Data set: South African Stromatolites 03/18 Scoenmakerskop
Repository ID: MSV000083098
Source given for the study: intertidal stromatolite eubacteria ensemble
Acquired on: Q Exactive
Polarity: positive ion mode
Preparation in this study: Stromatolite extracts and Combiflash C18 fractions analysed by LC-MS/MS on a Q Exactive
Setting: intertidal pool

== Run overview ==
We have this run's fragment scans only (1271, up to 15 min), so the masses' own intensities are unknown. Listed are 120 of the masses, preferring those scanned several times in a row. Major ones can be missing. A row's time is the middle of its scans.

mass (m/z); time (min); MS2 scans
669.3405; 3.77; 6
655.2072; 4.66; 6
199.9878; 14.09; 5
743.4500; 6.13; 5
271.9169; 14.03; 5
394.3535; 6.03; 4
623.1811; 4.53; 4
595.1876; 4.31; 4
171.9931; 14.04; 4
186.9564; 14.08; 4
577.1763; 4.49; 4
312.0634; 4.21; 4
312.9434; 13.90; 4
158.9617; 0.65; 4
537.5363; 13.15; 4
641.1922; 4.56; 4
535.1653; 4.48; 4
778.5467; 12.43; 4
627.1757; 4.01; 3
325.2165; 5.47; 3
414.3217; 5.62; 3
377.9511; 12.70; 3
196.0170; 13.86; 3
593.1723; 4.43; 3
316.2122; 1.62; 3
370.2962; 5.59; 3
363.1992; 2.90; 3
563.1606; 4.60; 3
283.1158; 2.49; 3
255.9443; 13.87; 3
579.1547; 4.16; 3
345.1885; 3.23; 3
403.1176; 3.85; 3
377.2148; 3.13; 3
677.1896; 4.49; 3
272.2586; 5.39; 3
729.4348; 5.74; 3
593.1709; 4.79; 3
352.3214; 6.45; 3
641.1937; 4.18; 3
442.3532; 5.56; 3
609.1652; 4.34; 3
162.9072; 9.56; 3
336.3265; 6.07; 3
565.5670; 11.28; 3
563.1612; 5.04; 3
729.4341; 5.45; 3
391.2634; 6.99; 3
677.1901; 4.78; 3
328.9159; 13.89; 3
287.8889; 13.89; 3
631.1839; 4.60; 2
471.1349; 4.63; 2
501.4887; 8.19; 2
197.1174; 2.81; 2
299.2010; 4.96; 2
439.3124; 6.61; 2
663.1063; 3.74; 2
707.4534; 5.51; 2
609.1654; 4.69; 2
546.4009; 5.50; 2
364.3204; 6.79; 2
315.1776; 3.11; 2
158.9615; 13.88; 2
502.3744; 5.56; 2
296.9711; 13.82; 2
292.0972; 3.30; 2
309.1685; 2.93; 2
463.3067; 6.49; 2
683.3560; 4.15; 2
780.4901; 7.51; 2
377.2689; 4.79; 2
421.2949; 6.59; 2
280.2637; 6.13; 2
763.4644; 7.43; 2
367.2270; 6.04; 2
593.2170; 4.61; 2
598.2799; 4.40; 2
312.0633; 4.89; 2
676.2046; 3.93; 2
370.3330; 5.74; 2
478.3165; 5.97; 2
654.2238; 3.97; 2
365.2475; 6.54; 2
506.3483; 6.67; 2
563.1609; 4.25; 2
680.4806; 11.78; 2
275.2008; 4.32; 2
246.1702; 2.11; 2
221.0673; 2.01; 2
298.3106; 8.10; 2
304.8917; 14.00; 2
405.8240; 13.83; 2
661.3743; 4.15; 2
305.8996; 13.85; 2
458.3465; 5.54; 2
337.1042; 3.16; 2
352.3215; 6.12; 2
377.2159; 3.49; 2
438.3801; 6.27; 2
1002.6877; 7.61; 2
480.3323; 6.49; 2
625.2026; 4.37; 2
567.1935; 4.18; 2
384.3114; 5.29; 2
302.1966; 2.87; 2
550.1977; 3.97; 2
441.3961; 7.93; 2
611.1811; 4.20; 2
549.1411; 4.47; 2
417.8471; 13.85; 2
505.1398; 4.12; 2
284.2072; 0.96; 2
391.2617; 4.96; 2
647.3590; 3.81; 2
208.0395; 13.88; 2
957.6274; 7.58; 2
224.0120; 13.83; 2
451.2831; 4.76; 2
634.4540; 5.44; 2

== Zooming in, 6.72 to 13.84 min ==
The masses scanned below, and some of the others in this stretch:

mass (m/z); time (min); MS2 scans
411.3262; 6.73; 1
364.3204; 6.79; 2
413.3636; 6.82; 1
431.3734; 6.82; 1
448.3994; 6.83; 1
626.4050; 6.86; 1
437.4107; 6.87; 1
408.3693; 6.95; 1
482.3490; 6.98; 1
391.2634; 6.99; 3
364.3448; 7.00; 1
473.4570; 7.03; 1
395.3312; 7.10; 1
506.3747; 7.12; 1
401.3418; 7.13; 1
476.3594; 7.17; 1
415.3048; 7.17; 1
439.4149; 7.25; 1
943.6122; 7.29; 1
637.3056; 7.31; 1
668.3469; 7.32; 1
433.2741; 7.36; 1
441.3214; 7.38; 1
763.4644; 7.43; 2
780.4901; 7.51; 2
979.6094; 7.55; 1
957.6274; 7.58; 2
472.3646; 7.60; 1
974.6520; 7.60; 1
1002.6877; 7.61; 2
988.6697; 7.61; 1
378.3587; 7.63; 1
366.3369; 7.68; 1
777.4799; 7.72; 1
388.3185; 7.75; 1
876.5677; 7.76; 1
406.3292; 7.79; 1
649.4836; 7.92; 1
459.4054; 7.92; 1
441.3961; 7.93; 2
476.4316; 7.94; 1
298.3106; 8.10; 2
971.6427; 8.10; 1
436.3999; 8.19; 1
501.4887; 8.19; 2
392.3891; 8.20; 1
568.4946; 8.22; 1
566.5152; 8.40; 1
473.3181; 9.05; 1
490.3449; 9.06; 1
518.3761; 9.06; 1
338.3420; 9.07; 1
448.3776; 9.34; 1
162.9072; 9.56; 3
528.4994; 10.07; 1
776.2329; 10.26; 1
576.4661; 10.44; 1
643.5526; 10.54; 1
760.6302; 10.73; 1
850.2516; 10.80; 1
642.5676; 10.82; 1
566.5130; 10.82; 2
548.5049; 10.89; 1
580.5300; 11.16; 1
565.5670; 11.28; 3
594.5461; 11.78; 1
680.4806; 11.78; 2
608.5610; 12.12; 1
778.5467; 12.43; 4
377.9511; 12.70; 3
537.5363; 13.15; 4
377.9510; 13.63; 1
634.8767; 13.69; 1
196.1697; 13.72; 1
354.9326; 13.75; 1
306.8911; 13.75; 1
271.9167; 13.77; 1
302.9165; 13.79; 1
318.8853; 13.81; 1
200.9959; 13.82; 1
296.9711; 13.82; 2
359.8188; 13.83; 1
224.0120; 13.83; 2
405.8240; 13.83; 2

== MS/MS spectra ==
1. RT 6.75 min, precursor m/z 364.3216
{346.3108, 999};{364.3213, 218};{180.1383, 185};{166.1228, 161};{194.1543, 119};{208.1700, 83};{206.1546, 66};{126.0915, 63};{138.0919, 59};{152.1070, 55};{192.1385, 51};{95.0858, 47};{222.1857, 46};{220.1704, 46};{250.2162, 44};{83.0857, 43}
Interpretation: The ion is C23H42NO2+.
Fragment ions: 364.3213 C23H42NO2+ precursor | 346.3108 C23H40NO+ loss of H2O | 250.2162 C16H28NO+ | 222.1857 C14H24NO+ | 220.1704 C14H22NO+ | 208.1700 C13H22NO+ | 206.1546 C13H20NO+ | 194.1543 C12H20NO+ | 192.1385 C12H18NO+ | 180.1383 C11H18NO+ | 166.1228 C10H16NO+ | 152.1070 C9H14NO+ | 138.0919 C8H12NO+ | 126.0915 C7H12NO+ | 95.0858 C7H11+ | 83.0857 C6H11+

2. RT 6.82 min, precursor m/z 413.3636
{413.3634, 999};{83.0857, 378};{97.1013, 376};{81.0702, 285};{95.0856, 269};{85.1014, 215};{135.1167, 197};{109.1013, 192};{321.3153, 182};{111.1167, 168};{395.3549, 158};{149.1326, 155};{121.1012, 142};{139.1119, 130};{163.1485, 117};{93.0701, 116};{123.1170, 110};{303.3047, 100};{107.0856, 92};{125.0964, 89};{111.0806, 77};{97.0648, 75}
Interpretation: The ion is C25H49O4+.
Fragment ions: 413.3634 C25H49O4+ precursor | 321.3153 C22H41O+ loss of C3H8O3 | 303.3047 C22H39+ | 163.1485 C12H19+ | 149.1326 C11H17+ | 139.1119 C9H15O+ | 135.1167 C10H15+ | 125.0964 C8H13O+ | 123.1170 C9H15+ | 121.1012 C9H13+ | 111.1167 C8H15+ | 111.0806 C7H11O+ | 109.1013 C8H13+ | 107.0856 C8H11+ | 97.1013 C7H13+ | 97.0648 C6H9O+ | 95.0856 C7H11+ | 93.0701 C7H9+ | 85.1014 C6H13+ | 83.0857 C6H11+ | 81.0702 C6H9+

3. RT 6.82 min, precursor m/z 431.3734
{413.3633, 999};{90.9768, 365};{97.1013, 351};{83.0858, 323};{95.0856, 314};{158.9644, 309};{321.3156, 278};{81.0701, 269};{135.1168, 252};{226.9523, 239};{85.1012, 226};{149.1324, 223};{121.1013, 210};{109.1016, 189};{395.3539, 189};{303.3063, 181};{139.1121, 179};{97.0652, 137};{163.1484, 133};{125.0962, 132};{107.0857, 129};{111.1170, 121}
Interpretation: Ion C25H51O5+, likely [M+H]+ of C25H50O5; structure open.
Fragment ions: 413.3633 C25H49O4+ loss of H2O | 395.3539 C25H47O3+ loss of 2 H2O | 321.3156 C22H41O+ | 163.1484 C12H19+ | 149.1324 C11H17+ | 139.1121 C9H15O+ | 135.1168 C10H15+ | 125.0962 C8H13O+ | 121.1013 C9H13+ | 111.1170 C8H15+ | 109.1016 C8H13+ | 107.0857 C8H11+ | 97.1013 C7H13+ | 97.0652 C6H9O+ | 95.0856 C7H11+ | 85.1012 C6H13+ | 83.0858 C6H11+ | 81.0701 C6H9+

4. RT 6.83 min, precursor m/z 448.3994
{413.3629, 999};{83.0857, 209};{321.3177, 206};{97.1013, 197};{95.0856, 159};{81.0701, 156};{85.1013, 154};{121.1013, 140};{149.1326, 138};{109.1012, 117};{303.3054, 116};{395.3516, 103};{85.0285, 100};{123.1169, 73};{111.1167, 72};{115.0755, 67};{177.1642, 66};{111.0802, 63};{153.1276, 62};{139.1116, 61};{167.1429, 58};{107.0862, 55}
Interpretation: Appears at about the same time as scan 3, and together they fit one molecule, C25H50O5, as [M+H]+ there and [M+NH4]+ here. That would make the ion C25H54NO5+.
Fragment ions: 413.3629 C25H49O4+ loss of H2O + NH3 | 395.3516 C25H47O3+ loss of 2 H2O + NH3 | 303.3054 C22H39+ | 177.1642 C13H21+ | 167.1429 C11H19O+ | 153.1276 C10H17O+ | 149.1326 C11H17+ | 139.1116 C9H15O+ | 123.1169 C9H15+ | 121.1013 C9H13+ | 115.0755 C6H11O2+ | 111.1167 C8H15+ | 111.0802 C7H11O+ | 109.1012 C8H13+ | 107.0862 C8H11+ | 97.1013 C7H13+ | 95.0856 C7H11+ | 85.1013 C6H13+ | 85.0285 C4H5O2+ | 83.0857 C6H11+ | 81.0701 C6H9+

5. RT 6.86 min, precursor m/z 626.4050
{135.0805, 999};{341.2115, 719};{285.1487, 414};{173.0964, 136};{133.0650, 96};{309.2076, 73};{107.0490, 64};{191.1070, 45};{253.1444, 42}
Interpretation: Ion C37H56NO7+, likely [M+NH4]+ of C37H52O7; structure open.
Fragment ions: 341.2115 C22H29O3+ | 309.2076 C18H29O4+ | 285.1487 C18H21O3+ | 253.1444 C14H21O4+ | 191.1070 C12H15O2+ | 173.0964 C12H13O+ | 135.0805 C9H11O+ | 133.0650 C9H9O+ | 107.0490 C7H7O+

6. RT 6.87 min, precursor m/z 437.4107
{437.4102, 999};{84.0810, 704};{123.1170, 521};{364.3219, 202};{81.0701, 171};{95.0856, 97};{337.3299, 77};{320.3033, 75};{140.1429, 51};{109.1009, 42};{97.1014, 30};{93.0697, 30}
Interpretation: Ion C27H53N2O2+, likely [M+H]+ of C27H52N2O2; structure open.
Fragment ions: 437.4102 C27H53N2O2+ precursor | 364.3219 C23H42NO2+ loss of C4H11N | 140.1429 C9H18N+ | 123.1170 C9H15+ | 109.1009 C8H13+ | 97.1014 C7H13+ | 95.0856 C7H11+ | 93.0697 C7H9+ | 84.0810 C5H10N+ | 81.0701 C6H9+
Chance of each structure for C27H52N2O2 [M+H]+: CCCCCCCCCCCCCCCCC(=O)C(=O)NC1CC(C)(C)NC(C)(C)C1 (in silico) 13% | CCCCCCC(O)CC=CCCCCCCCC(=O)NC1CC(C)(C)NC(C)(C)C1 (in silico) 7% | none of these 80%

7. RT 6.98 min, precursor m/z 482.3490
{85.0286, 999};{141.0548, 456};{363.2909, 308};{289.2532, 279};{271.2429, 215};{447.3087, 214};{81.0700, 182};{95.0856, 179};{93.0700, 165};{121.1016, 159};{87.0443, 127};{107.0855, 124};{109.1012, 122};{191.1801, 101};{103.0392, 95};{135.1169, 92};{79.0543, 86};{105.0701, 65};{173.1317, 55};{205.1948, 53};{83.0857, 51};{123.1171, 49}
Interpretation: Ion formula probably C27H48NO6+.
Fragment ions: 363.2909 C23H39O3+ | 289.2532 C20H33O+ | 271.2429 C20H31+ | 205.1948 C15H25+ | 191.1801 C14H23+ | 173.1317 C13H17+ | 141.0548 C7H9O3+ | 135.1169 C10H15+ | 123.1171 C9H15+ | 121.1016 C9H13+ | 109.1012 C8H13+ | 107.0855 C8H11+ | 105.0701 C8H9+ | 103.0392 C4H7O3+ | 95.0856 C7H11+ | 93.0700 C7H9+ | 87.0443 C4H7O2+ | 85.0286 C4H5O2+ | 83.0857 C6H11+ | 81.0700 C6H9+ | 79.0543 C6H7+

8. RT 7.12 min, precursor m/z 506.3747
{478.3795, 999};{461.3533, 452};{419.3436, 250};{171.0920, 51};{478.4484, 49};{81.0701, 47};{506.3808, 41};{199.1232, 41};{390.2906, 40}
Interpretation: Ion formula probably C32H48N3O2+.
Fragment ions: 478.3795 C31H48N3O+ loss of CO | 461.3533 C31H45N2O+ loss of CH3NO | 419.3436 C29H43N2+ loss of C3H5NO2 | 390.2906 C26H36N3+ | 199.1232 C13H15N2+ | 171.0920 C11H11N2+ | 81.0701 C6H9+

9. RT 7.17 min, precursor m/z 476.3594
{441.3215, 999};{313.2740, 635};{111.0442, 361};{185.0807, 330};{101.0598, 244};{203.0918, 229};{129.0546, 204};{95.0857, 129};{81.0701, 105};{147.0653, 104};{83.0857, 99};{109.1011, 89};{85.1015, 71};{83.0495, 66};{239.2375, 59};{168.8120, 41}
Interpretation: Ion formula probably C25H50NO7+.
Fragment ions: 441.3215 C25H45O6+ loss of H2O + NH3 | 313.2740 C19H37O3+ | 239.2375 C16H31O+ | 203.0918 C9H15O5+ | 185.0807 C9H13O4+ | 147.0653 C6H11O4+ | 129.0546 C6H9O3+ | 111.0442 C6H7O2+ | 109.1011 C8H13+ | 101.0598 C5H9O2+ | 95.0857 C7H11+ | 85.1015 C6H13+ | 83.0857 C6H11+ | 83.0495 C5H7O+ | 81.0701 C6H9+

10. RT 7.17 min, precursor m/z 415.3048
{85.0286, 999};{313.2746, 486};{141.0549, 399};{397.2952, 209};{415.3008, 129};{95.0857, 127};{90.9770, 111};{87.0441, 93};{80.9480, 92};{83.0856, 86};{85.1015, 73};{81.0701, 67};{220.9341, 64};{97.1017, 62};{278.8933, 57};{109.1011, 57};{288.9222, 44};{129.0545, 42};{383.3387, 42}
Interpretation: Ion formula probably C23H43O6+.
Fragment ions: 397.2952 C23H41O5+ loss of H2O | 313.2746 C19H37O3+ | 141.0549 C7H9O3+ | 129.0545 C6H9O3+ | 109.1011 C8H13+ | 97.1017 C7H13+ | 95.0857 C7H11+ | 87.0441 C4H7O2+ | 85.1015 C6H13+ | 85.0286 C4H5O2+ | 83.0856 C6H11+ | 81.0701 C6H9+

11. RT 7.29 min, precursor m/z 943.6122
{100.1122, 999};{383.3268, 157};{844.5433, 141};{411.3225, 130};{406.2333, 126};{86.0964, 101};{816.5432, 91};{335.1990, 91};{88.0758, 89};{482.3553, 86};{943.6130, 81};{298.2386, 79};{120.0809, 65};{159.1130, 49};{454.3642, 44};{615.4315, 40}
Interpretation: By mass alone: 120.0809 C8H10N+, 100.1122 C6H14N+, 88.0758 C4H10NO+, 86.0964 C5H12N+.

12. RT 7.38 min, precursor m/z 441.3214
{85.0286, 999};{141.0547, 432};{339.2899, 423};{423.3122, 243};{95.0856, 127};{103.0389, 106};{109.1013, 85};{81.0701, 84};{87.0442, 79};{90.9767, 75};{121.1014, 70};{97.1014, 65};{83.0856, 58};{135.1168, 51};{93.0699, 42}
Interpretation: Ion formula probably C25H45O6+.
Fragment ions: 423.3122 C25H43O5+ loss of H2O | 339.2899 C21H39O3+ | 141.0547 C7H9O3+ | 135.1168 C10H15+ | 121.1014 C9H13+ | 109.1013 C8H13+ | 103.0389 C4H7O3+ | 97.1014 C7H13+ | 95.0856 C7H11+ | 93.0699 C7H9+ | 87.0442 C4H7O2+ | 85.0286 C4H5O2+ | 83.0856 C6H11+ | 81.0701 C6H9+

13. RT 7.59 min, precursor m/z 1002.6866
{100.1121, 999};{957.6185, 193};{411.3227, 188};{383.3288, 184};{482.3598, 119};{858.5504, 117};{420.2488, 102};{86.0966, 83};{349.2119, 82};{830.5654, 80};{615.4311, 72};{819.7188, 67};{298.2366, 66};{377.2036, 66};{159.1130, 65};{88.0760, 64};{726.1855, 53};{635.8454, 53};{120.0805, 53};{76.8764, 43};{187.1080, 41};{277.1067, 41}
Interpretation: By mass alone: 159.1130 C7H15N2O2+, 120.0805 C8H10N+, 100.1121 C6H14N+, 88.0760 C4H10NO+, 86.0966 C5H12N+.

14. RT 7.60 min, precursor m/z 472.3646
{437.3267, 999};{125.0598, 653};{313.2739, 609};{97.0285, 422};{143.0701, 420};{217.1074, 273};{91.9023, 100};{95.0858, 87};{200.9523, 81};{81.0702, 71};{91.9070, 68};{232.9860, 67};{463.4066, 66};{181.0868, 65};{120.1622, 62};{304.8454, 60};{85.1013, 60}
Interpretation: Losses from the precursor: H2O + NH3 to 437.3267. Tentative formulas, best first: C26H50NO6+, score 0.59. Assuming C26H50NO6+: fragment formulas: 437.3267 C26H45O5+, 313.2739 C19H37O3+, 217.1074 C10H17O5+, 181.0868 C10H13O3+, 143.0701 C7H11O3+, 125.0598 C7H9O2+, 97.0285 C5H5O2+, 95.0858 C7H11+, 85.1013 C6H13+, 81.0702 C6H9+.

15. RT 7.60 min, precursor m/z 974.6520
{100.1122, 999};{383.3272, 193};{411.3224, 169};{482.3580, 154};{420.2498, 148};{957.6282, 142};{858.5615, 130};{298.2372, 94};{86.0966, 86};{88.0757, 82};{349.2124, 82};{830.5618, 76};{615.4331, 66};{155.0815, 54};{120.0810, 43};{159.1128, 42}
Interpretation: Losses from the precursor: NH3 to 957.6282. By mass alone: 155.0815 C7H11N2O2+, 100.1122 C6H14N+, 88.0757 C4H10NO+, 86.0966 C5H12N+.

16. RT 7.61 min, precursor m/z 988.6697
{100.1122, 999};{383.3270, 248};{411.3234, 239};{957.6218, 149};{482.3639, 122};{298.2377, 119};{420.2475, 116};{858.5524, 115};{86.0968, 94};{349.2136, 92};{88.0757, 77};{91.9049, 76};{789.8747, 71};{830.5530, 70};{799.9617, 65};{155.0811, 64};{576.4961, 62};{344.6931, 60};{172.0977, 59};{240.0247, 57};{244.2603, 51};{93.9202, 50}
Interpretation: By mass alone: 172.0977 C8H14NO3+, 100.1122 C6H14N+, 88.0757 C4H10NO+, 86.0968 C5H12N+.

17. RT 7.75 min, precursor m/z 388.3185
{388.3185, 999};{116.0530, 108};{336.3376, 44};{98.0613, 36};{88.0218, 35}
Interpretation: Ion formula probably C23H43NNaO2+. This ion alone may not settle the call.

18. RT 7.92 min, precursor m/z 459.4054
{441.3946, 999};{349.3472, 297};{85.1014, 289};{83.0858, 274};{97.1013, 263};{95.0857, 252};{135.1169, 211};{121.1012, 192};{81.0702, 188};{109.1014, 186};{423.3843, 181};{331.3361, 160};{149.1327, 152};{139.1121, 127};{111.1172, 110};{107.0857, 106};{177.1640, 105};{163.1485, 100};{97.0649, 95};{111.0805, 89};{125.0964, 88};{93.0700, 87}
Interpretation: A weak lead: MG 24:0;O, C27H54O5, [M+H]+.
Fragment ions: 441.3946 C27H53O4+ loss of H2O | 423.3843 C27H51O3+ loss of 2 H2O | 349.3472 C24H45O+ | 331.3361 C24H43+ | 177.1640 C13H21+ | 163.1485 C12H19+ | 149.1327 C11H17+ | 139.1121 C9H15O+ | 135.1169 C10H15+ | 125.0964 C8H13O+ | 121.1012 C9H13+ | 111.1172 C8H15+ | 111.0805 C7H11O+ | 109.1014 C8H13+ | 107.0857 C8H11+ | 97.1013 C7H13+ | 97.0649 C6H9O+ | 95.0857 C7H11+ | 93.0700 C7H9+ | 85.1014 C6H13+ | 83.0858 C6H11+ | 81.0702 C6H9+

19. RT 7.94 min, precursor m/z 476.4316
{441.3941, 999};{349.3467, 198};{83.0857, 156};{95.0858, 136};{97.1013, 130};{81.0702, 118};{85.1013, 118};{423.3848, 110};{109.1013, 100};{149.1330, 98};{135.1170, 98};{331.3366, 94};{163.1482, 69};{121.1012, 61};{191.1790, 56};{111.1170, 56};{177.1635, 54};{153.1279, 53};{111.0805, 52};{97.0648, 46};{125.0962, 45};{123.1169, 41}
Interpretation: Appears at about the same time as scan 18, and the two masses fit one molecule, C27H54O5, as [M+H]+ there and [M+NH4]+ here. Probably MG 24:0;O, C27H54O5, as [M+NH4]+.
Fragment ions: 441.3941 C27H53O4+ loss of H2O + NH3 | 423.3848 C27H51O3+ loss of 2 H2O + NH3 | 349.3467 C24H45O+ | 331.3366 C24H43+ | 191.1790 C14H23+ | 177.1635 C13H21+ | 163.1482 C12H19+ | 153.1279 C10H17O+ | 149.1330 C11H17+ | 135.1170 C10H15+ | 125.0962 C8H13O+ | 123.1169 C9H15+ | 121.1012 C9H13+ | 111.1170 C8H15+ | 111.0805 C7H11O+ | 109.1013 C8H13+ | 97.1013 C7H13+ | 97.0648 C6H9O+ | 95.0858 C7H11+ | 85.1013 C6H13+ | 83.0857 C6H11+ | 81.0702 C6H9+

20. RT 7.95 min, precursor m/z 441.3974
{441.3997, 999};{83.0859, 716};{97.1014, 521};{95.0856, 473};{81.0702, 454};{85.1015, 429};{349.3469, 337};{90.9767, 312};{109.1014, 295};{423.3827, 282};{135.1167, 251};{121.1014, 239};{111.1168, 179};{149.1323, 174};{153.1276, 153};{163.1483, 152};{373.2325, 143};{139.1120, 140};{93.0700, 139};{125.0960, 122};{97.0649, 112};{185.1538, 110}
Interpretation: Comes out with scan 19, and the two masses fit one molecule, C27H54O5, as [M+NH4]+ there and [M+H-H2O]+ here. Without that clue: By mass alone: 163.1483 C12H19+, 153.1276 C10H17O+, 149.1323 C11H17+, 139.1120 C9H15O+, 135.1167 C10H15+, 125.0960 C8H13O+, 121.1014 C9H13+, 111.1168 C8H15+, 109.1014 C8H13+, 97.1014 C7H13+, 97.0649 C6H9O+, 95.0856 C7H11+, 93.0700 C7H9+, 85.1015 C6H13+, 83.0859 C6H11+, 81.0702 C6H9+.

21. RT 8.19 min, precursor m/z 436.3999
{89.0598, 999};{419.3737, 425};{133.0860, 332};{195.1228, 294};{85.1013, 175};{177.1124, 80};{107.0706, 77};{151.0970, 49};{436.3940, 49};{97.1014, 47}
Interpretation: [M+NH4]+ of C24H50O5; probably 2-[2-[2-(2-hexadecoxyethoxy)ethoxy]ethoxy]ethanol, CCCCCCCCCCCCCCCCOCCOCCOCCOCCO or a near isomer.
Fragment ions: 419.3737 C24H51O5+ loss of NH3 | 195.1228 C8H19O5+ | 151.0970 C6H15O4+ | 107.0706 C4H11O3+ | 97.1014 C7H13+ | 85.1013 C6H13+

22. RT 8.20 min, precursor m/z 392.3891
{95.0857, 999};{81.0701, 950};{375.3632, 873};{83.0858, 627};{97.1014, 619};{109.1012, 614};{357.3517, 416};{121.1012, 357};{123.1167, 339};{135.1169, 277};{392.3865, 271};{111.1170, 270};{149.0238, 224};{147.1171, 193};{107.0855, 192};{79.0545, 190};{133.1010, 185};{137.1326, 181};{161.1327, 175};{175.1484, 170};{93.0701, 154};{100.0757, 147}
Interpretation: A weak lead: FA 26:2 amide, C26H49NO, [M+H]+.
Fragment ions: 392.3865 C26H50NO+ precursor | 375.3632 C26H47O+ loss of NH3 | 357.3517 C26H45+ loss of H2O + NH3 | 175.1484 C13H19+ | 161.1327 C12H17+ | 147.1171 C11H15+ | 137.1326 C10H17+ | 135.1169 C10H15+ | 133.1010 C10H13+ | 123.1167 C9H15+ | 121.1012 C9H13+ | 111.1170 C8H15+ | 109.1012 C8H13+ | 107.0855 C8H11+ | 100.0757 C5H10NO+ | 97.1014 C7H13+ | 95.0857 C7H11+ | 93.0701 C7H9+ | 83.0858 C6H11+ | 81.0701 C6H9+ | 79.0545 C6H7+

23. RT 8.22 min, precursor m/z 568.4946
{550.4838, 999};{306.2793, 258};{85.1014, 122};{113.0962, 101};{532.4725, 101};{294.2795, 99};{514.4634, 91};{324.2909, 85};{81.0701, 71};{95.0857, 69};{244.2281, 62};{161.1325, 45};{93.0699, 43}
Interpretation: Probably Cer 34:2;O4, C34H65NO5, as [M+H]+.
Fragment ions: 550.4838 C34H64NO4+ loss of H2O | 532.4725 C34H62NO3+ loss of 2 H2O | 514.4634 C34H60NO2+ loss of 3 H2O | 324.2909 C20H38NO2+ | 306.2793 C20H36NO+ | 294.2795 C19H36NO+ | 244.2281 C14H30NO2+ | 161.1325 C12H17+ | 113.0962 C7H13O+ | 95.0857 C7H11+ | 93.0699 C7H9+ | 85.1014 C6H13+ | 81.0701 C6H9+

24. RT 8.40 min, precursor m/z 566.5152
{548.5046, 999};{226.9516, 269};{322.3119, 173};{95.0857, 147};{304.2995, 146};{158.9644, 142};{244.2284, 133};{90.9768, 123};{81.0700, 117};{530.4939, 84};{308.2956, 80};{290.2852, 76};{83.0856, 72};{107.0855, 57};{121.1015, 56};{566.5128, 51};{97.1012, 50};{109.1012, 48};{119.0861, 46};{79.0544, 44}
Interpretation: Probably Cer 35:2;O3, C35H67NO4, as [M+H]+.
Fragment ions: 566.5128 C35H68NO4+ precursor | 548.5046 C35H66NO3+ loss of H2O | 530.4939 C35H64NO2+ loss of 2 H2O | 322.3119 C21H40NO+ | 308.2956 C20H38NO+ | 304.2995 C21H38N+ | 290.2852 C20H36N+ | 244.2284 C14H30NO2+ | 121.1015 C9H13+ | 119.0861 C9H11+ | 109.1012 C8H13+ | 107.0855 C8H11+ | 97.1012 C7H13+ | 95.0857 C7H11+ | 83.0856 C6H11+ | 81.0700 C6H9+ | 79.0544 C6H7+

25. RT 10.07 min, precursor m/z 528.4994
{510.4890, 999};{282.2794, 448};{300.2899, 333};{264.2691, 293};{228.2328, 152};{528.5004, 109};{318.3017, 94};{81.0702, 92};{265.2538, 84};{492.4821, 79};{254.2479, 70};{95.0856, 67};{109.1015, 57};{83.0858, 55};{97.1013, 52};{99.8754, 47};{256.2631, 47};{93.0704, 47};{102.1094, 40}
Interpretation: A weak lead: Cer 32:0;O3, C32H65NO4, [M+H]+.
Fragment ions: 528.5004 C32H66NO4+ precursor | 510.4890 C32H64NO3+ loss of H2O | 318.3017 C18H40NO3+ | 300.2899 C18H38NO2+ | 282.2794 C18H36NO+ | 265.2538 C18H33O+ | 264.2691 C18H34N+ | 256.2631 C16H34NO+ | 254.2479 C16H32NO+ | 228.2328 C14H30NO+ | 109.1015 C8H13+ | 97.1013 C7H13+ | 95.0856 C7H11+ | 93.0704 C7H9+ | 83.0858 C6H11+ | 81.0702 C6H9+

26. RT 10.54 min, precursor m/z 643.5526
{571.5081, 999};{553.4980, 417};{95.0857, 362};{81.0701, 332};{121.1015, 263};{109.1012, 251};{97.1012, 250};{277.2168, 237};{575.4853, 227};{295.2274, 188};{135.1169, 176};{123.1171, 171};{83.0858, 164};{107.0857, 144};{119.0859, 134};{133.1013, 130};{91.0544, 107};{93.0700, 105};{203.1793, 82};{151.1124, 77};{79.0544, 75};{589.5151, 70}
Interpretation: Tentative formulas, best first: C38H75O7+, score 0.86. Top candidate: [M+H]+ of C38H74O7. Assuming C38H75O7+: peaks explained: 571.5081 C38H67O3+, 553.4980 C38H65O2+, 295.2274 C18H31O3+, 277.2168 C18H29O2+, 203.1793 C15H23+, 151.1124 C10H15O+, 135.1169 C10H15+, 133.1013 C10H13+, 123.1171 C9H15+, 121.1015 C9H13+, 119.0859 C9H11+, 109.1012 C8H13+, 107.0857 C8H11+, 97.1012 C7H13+, 95.0857 C7H11+, 93.0700 C7H9+, 91.0544 C7H7+, 83.0858 C6H11+, 81.0701 C6H9+, 79.0544 C6H7+.

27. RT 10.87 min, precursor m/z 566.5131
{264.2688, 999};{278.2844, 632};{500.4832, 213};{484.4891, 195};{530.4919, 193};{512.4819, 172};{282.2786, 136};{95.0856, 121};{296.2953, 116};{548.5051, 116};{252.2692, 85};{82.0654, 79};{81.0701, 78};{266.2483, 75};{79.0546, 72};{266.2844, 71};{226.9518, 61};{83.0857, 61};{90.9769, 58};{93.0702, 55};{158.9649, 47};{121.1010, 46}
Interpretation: Probably Cer 35:2;O3, C35H67NO4, as [M+H]+.
Fragment ions: 548.5051 C35H66NO3+ loss of H2O | 530.4919 C35H64NO2+ loss of 2 H2O | 512.4819 C35H62NO+ loss of 3 H2O | 500.4832 C34H62NO+ | 484.4891 C34H62N+ | 296.2953 C19H38NO+ | 282.2786 C18H36NO+ | 278.2844 C19H36N+ | 266.2844 C18H36N+ | 266.2483 C17H32NO+ | 264.2688 C18H34N+ | 252.2692 C17H34N+ | 121.1010 C9H13+ | 95.0856 C7H11+ | 93.0702 C7H9+ | 83.0857 C6H11+ | 82.0654 C5H8N+ | 81.0701 C6H9+ | 79.0546 C6H7+

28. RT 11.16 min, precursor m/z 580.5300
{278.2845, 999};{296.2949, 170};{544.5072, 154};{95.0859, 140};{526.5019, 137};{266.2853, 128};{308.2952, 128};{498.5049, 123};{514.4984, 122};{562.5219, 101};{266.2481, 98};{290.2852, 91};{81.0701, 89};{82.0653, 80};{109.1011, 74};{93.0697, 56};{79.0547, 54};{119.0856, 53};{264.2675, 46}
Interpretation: Ion C36H70NO4+, likely [M+H]+ of C36H69NO4; structure open.
Fragment ions: 562.5219 C36H68NO3+ loss of H2O | 544.5072 C36H66NO2+ loss of 2 H2O | 514.4984 C35H64NO+ | 498.5049 C35H64N+ | 308.2952 C20H38NO+ | 296.2949 C19H38NO+ | 290.2852 C20H36N+ | 278.2845 C19H36N+ | 266.2853 C18H36N+ | 266.2481 C17H32NO+ | 119.0856 C9H11+ | 109.1011 C8H13+ | 95.0859 C7H11+ | 93.0697 C7H9+ | 82.0653 C5H8N+ | 81.0701 C6H9+ | 79.0547 C6H7+

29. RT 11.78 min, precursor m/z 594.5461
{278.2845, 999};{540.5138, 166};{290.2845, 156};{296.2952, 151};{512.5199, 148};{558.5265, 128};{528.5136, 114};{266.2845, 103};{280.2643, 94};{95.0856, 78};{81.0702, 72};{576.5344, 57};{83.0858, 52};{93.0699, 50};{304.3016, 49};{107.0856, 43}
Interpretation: A weak lead: Cer 37:2;O3, C37H71NO4, [M+H]+.
Fragment ions: 576.5344 C37H70NO3+ loss of H2O | 558.5265 C37H68NO2+ loss of 2 H2O | 540.5138 C37H66NO+ loss of 3 H2O | 528.5136 C36H66NO+ | 512.5199 C36H66N+ | 296.2952 C19H38NO+ | 290.2845 C20H36N+ | 280.2643 C18H34NO+ | 278.2845 C19H36N+ | 266.2845 C18H36N+ | 107.0856 C8H11+ | 95.0856 C7H11+ | 93.0699 C7H9+ | 83.0858 C6H11+ | 81.0702 C6H9+

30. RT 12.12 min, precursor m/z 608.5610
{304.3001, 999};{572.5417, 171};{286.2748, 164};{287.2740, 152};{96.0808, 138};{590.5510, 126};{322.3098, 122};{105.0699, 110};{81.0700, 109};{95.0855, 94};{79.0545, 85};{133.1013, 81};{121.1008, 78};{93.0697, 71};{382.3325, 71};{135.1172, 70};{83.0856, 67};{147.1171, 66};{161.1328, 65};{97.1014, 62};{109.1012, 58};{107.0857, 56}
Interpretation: Probably Cer 38:2;O3, C38H73NO4, as [M+H]+.
Fragment ions: 590.5510 C38H72NO3+ loss of H2O | 572.5417 C38H70NO2+ loss of 2 H2O | 382.3325 C23H44NO3+ | 322.3098 C21H40NO+ | 304.3001 C21H38N+ | 287.2740 C21H35+ | 286.2748 C17H36NO2+ | 161.1328 C12H17+ | 147.1171 C11H15+ | 135.1172 C10H15+ | 133.1013 C10H13+ | 121.1008 C9H13+ | 109.1012 C8H13+ | 107.0857 C8H11+ | 105.0699 C8H9+ | 97.1014 C7H13+ | 96.0808 C6H10N+ | 95.0855 C7H11+ | 93.0697 C7H9+ | 83.0856 C6H11+ | 81.0700 C6H9+ | 79.0545 C6H7+

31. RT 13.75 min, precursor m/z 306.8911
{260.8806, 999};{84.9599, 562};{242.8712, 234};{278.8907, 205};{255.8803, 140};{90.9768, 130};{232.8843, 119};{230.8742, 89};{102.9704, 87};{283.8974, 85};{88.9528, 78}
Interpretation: Likely inorganic or metal-containing ion.

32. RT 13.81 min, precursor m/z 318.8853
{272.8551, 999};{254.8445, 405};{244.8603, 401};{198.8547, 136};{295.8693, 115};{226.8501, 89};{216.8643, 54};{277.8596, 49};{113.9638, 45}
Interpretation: Likely inorganic or metal-containing ion.

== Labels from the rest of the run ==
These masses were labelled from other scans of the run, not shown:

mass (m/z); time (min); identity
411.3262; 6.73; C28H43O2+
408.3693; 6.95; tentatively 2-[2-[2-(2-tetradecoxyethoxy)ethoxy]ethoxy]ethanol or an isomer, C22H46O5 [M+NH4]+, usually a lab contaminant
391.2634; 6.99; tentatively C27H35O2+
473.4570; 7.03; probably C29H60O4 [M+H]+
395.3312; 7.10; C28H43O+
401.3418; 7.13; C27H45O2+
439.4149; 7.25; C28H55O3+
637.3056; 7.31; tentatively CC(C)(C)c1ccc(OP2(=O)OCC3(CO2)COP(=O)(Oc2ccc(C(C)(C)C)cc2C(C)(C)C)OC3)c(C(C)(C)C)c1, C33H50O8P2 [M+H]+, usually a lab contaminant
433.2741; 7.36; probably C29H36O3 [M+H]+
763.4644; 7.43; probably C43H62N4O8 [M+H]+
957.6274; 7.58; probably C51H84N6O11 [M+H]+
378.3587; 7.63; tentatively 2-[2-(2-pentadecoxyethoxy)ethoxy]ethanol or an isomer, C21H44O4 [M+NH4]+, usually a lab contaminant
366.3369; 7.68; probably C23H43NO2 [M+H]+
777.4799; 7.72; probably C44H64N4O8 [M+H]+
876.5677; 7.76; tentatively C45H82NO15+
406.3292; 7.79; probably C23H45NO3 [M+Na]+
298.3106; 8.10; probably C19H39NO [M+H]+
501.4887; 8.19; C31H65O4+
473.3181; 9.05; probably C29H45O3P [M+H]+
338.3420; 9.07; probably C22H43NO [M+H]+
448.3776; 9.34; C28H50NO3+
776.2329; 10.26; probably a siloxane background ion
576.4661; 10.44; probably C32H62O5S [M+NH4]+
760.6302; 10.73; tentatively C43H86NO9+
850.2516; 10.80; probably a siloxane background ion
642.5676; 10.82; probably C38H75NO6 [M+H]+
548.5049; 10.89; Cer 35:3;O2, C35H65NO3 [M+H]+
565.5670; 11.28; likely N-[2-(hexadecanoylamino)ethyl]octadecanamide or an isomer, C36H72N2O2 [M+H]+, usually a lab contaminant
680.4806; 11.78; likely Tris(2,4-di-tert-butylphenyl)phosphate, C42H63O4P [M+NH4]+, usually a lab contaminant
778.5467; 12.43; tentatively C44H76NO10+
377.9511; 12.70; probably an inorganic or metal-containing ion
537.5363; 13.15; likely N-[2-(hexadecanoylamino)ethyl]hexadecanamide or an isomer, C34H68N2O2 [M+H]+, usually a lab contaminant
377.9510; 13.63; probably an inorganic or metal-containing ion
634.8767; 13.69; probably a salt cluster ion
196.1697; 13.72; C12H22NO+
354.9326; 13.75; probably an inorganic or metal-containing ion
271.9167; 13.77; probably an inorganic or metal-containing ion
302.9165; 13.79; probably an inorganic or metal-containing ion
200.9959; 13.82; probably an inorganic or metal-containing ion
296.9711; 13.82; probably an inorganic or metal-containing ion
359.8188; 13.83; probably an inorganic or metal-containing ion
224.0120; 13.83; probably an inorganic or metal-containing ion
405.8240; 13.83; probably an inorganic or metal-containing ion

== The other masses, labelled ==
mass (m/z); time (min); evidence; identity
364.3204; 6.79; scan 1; C23H42NO2+
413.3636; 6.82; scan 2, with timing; probably [M+H-H2O]+ of the molecule that gives 431.3734 (C25H50O5)
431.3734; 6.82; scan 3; probably C25H50O5 [M+H]+
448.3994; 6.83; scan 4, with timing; probably [M+NH4]+ of the molecule that gives 431.3734 (C25H50O5)
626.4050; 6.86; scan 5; probably C37H52O7 [M+NH4]+
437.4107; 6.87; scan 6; probably C27H52N2O2 [M+H]+
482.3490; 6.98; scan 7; tentatively C27H48NO6+
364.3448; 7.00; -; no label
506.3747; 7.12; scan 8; tentatively C32H48N3O2+
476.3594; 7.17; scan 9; tentatively C25H50NO7+
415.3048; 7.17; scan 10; tentatively C23H43O6+
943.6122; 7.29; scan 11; no label
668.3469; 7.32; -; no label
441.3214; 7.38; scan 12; tentatively C25H45O6+
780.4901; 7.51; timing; probably [M+NH4]+ of the molecule that gives 763.4644 (C43H62N4O8)
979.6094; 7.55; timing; probably [M+Na]+ of the molecule that gives 957.6274 (C51H84N6O11)
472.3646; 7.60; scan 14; no label
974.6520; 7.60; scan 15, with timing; probably [M+NH4]+ of the molecule that gives 957.6274 (C51H84N6O11)
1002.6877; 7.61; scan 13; no label
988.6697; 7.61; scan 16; no label
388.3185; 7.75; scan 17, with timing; probably [M+Na]+ of the molecule that gives 366.3369 (C23H43NO2)
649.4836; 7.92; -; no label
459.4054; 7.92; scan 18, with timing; probably [M+H]+ of the molecule that gives 476.4316 (likely MG 24:0;O)
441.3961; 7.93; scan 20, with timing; probably [M+H-H2O]+ of the molecule that gives 476.4316 (likely MG 24:0;O)
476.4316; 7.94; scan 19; likely MG 24:0;O, C27H54O5 [M+NH4]+
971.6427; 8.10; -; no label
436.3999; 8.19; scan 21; likely 2-[2-[2-(2-hexadecoxyethoxy)ethoxy]ethoxy]ethanol or an isomer, C24H50O5 [M+NH4]+, usually a lab contaminant
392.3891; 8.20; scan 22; tentatively FA 26:2 amide, C26H49NO [M+H]+
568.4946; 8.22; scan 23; likely Cer 34:2;O4, C34H65NO5 [M+H]+
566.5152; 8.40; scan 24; likely Cer 35:2;O3, C35H67NO4 [M+H]+
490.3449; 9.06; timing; probably [M+NH4]+ of the molecule that gives 473.3181 (C29H45O3P)
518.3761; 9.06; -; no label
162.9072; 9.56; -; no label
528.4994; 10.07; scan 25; tentatively Cer 32:0;O3, C32H65NO4 [M+H]+
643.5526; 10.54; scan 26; no label
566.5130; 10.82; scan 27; likely Cer 35:2;O3, C35H67NO4 [M+H]+
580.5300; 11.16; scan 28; probably C36H69NO4 [M+H]+
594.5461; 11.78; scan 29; tentatively Cer 37:2;O3, C37H71NO4 [M+H]+
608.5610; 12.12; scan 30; likely Cer 38:2;O3, C38H73NO4 [M+H]+
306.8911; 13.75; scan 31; probably an inorganic or metal-containing ion
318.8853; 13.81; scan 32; probably an inorganic or metal-containing ion

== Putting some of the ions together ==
- At 6.82 min, 3 masses probably come from one molecule, C25H50O5: 431.3734 [M+H]+, 448.3994 [M+NH4]+ and 413.3636 [M+H-H2O]+.
- At 7.43 min, 2 masses probably come from one molecule, C43H62N4O8: 763.4644 [M+H]+ and 780.4901 [M+NH4]+.
- At 7.58 min, 3 masses probably come from one molecule, C51H84N6O11: 957.6274 [M+H]+, 979.6094 [M+Na]+ and 974.6520 [M+NH4]+.
- At 7.68 min, 2 masses probably come from one molecule, C23H43NO2: 366.3369 [M+H]+ and 388.3185 [M+Na]+.
- At 7.94 min, 3 masses probably come from one molecule, likely MG 24:0;O (C27H54O5): 476.4316 [M+NH4]+, 459.4054 [M+H]+ and 441.3961 [M+H-H2O]+.
- At 9.05 min, 2 masses probably come from one molecule, C29H45O3P: 473.3181 [M+H]+ and 490.3449 [M+NH4]+.